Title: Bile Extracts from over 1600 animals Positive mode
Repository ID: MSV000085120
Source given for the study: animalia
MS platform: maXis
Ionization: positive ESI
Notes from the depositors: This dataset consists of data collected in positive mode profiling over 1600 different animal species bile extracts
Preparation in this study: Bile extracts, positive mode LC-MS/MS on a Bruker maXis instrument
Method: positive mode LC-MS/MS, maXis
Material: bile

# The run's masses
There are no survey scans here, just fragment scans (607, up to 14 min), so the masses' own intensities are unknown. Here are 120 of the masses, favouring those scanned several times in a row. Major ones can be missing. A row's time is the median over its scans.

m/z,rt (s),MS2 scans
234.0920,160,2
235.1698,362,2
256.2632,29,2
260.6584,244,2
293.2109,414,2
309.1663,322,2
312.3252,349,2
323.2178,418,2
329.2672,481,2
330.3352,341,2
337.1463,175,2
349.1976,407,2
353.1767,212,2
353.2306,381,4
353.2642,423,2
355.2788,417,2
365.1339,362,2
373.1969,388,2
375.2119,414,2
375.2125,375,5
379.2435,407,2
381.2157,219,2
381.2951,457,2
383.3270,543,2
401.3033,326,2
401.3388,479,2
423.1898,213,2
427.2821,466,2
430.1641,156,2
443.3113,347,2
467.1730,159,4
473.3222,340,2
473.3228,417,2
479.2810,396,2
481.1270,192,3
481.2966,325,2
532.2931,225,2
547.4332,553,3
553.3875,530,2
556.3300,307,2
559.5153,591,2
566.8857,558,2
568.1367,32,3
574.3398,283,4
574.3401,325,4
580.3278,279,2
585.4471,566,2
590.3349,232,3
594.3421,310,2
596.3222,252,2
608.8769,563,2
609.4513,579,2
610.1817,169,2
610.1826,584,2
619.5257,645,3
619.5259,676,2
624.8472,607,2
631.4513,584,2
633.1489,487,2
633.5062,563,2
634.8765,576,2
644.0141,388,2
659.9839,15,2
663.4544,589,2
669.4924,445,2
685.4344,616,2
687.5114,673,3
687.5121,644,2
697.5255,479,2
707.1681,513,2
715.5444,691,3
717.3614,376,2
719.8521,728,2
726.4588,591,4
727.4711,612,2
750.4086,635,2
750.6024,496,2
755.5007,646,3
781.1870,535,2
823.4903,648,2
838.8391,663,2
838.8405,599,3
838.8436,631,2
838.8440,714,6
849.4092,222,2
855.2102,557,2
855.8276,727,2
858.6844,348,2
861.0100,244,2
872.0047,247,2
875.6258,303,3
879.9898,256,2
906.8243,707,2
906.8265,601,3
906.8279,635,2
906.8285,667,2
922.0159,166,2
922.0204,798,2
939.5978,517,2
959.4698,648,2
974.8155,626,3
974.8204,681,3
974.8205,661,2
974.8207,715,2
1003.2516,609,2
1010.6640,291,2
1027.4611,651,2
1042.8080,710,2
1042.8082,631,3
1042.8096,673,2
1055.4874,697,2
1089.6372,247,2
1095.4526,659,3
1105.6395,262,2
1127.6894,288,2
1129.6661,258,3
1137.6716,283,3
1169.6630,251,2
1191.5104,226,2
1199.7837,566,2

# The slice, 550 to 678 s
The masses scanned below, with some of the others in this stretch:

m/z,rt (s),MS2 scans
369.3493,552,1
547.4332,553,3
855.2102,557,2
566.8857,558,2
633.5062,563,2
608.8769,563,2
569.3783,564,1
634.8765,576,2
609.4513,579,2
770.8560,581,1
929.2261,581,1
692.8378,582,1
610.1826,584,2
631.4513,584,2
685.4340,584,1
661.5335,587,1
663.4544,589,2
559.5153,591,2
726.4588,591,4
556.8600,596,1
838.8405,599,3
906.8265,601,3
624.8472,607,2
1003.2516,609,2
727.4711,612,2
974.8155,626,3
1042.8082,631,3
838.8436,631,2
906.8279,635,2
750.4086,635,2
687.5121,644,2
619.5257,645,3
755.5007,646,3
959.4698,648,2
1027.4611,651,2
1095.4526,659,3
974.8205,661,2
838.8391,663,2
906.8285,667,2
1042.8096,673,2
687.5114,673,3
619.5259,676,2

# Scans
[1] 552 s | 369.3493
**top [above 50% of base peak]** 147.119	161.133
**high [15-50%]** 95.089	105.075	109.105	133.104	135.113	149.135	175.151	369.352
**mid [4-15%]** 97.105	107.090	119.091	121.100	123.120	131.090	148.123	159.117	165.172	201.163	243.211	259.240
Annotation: Tentative composition C27H45+. Much of the strong signal is not assigned to this ion.

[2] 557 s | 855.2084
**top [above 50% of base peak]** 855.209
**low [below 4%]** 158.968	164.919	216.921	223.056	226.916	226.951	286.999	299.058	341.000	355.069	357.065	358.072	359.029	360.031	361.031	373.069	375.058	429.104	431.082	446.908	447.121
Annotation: Tentative composition C42H40NaO18+. This scan alone may not settle the call.
Peak assignments: 855.209 = C42H40NaO18+ precursor; 375.058 = C14H15O12+; 373.069 = C20H14NaO6+; 360.031 = C11H13NaO12+•; 357.065 = C9H18NaO13+; 355.069 = C15H15O10+; 341.000 = C9H9O14+

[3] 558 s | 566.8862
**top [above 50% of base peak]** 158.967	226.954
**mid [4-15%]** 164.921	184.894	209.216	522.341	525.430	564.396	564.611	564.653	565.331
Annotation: Reads as salt cluster ion.

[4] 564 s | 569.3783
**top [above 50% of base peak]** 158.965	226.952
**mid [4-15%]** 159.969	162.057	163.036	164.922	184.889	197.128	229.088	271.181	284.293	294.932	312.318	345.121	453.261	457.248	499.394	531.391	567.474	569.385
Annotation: Tentative composition C33H54NaO6+. This ion alone may not settle the call. Much of the strong signal is not assigned to this ion.

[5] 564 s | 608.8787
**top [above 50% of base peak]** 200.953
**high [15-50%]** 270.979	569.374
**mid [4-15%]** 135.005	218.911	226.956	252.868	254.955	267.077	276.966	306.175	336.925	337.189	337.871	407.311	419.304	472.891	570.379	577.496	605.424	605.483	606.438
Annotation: Reads as inorganic or metal-containing ion.

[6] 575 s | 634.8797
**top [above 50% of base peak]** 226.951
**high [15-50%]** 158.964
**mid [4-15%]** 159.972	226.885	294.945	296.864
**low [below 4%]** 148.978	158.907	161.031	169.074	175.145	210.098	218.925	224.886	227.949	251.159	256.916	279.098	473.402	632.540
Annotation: Reads as salt cluster ion.

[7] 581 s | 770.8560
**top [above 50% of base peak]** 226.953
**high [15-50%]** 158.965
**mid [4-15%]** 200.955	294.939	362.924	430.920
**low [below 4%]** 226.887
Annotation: Reads as salt cluster ion.

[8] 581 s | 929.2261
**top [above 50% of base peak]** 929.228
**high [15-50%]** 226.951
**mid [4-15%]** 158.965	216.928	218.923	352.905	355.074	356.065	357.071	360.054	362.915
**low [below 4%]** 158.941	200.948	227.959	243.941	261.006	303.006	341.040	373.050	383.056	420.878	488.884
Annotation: Reads as siloxane background ion. This scan alone may not settle the call.

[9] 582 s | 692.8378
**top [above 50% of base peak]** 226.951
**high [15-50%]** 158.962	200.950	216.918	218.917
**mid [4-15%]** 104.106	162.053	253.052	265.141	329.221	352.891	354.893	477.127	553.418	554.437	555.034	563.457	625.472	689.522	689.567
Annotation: Reads as inorganic or metal-containing ion.

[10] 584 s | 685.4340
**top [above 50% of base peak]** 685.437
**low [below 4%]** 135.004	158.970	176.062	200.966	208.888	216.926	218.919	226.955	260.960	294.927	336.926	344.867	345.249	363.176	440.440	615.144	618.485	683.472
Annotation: Composition C42H63NaO4P+; not identified further. This ion alone may not settle the call.

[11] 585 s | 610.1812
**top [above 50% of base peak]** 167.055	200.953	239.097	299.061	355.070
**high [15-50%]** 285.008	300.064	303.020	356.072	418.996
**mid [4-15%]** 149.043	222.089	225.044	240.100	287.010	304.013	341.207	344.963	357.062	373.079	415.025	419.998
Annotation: Reads as siloxane background ion.

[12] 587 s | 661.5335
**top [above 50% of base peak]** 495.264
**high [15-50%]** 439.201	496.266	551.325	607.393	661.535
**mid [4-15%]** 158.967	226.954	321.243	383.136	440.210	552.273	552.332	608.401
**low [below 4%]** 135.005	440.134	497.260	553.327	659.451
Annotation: Tentative composition C36H73N2O8+. This scan alone may not settle the call. Much of the strong signal is not assigned to this ion.

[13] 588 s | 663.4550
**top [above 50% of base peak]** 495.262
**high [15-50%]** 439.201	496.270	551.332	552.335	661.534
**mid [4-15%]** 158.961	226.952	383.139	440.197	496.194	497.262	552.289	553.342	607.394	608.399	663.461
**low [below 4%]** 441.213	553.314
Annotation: Composition C42H64O4P+; not identified further. This scan alone may not settle the call.

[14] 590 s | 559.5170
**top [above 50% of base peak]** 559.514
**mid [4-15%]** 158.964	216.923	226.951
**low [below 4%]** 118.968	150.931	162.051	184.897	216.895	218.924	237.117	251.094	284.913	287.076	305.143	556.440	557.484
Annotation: Reads as inorganic or metal-containing ion.

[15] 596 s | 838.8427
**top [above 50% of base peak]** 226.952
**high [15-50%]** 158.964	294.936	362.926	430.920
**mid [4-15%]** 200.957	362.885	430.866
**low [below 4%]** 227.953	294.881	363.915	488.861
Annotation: Reads as salt cluster ion.

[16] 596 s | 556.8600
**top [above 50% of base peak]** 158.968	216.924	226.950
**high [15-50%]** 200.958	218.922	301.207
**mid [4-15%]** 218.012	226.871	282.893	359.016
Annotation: Reads as inorganic or metal-containing ion.

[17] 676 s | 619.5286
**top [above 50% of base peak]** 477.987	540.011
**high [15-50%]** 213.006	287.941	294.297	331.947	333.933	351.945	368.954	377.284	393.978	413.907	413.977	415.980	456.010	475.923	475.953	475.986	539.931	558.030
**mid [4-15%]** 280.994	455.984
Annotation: Reads as inorganic or metal-containing ion.

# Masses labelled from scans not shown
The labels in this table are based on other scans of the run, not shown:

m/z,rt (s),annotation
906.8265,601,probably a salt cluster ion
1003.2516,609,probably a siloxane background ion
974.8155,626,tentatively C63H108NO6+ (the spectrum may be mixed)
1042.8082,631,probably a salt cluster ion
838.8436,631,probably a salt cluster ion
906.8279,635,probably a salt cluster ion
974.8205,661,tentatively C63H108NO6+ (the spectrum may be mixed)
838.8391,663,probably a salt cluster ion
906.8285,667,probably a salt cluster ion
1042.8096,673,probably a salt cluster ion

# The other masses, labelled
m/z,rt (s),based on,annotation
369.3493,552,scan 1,tentatively C27H45+ (the spectrum may be mixed)
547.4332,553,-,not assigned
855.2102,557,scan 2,tentatively C42H40NaO18+
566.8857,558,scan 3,probably a salt cluster ion
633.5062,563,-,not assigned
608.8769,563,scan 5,probably an inorganic or metal-containing ion
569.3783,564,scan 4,tentatively C33H54NaO6+ (the spectrum may be mixed)
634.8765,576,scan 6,probably a salt cluster ion
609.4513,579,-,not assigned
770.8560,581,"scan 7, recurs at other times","probably a salt cluster ion (perhaps background, or a peak's tail)"
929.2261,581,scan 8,probably a siloxane background ion
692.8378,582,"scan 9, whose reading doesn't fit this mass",not assigned
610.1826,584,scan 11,probably a siloxane background ion
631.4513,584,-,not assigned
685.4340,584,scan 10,probably C42H63NaO4P+
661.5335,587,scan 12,tentatively C36H73N2O8+ (the spectrum may be mixed)
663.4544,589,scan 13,probably C42H64O4P+
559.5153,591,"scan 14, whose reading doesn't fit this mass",not assigned
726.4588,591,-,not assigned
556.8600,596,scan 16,probably an inorganic or metal-containing ion
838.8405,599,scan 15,probably a salt cluster ion
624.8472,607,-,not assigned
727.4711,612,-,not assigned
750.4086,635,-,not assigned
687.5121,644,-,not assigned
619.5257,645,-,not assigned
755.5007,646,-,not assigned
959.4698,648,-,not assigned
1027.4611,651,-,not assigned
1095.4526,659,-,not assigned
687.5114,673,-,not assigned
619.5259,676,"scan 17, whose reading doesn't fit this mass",not assigned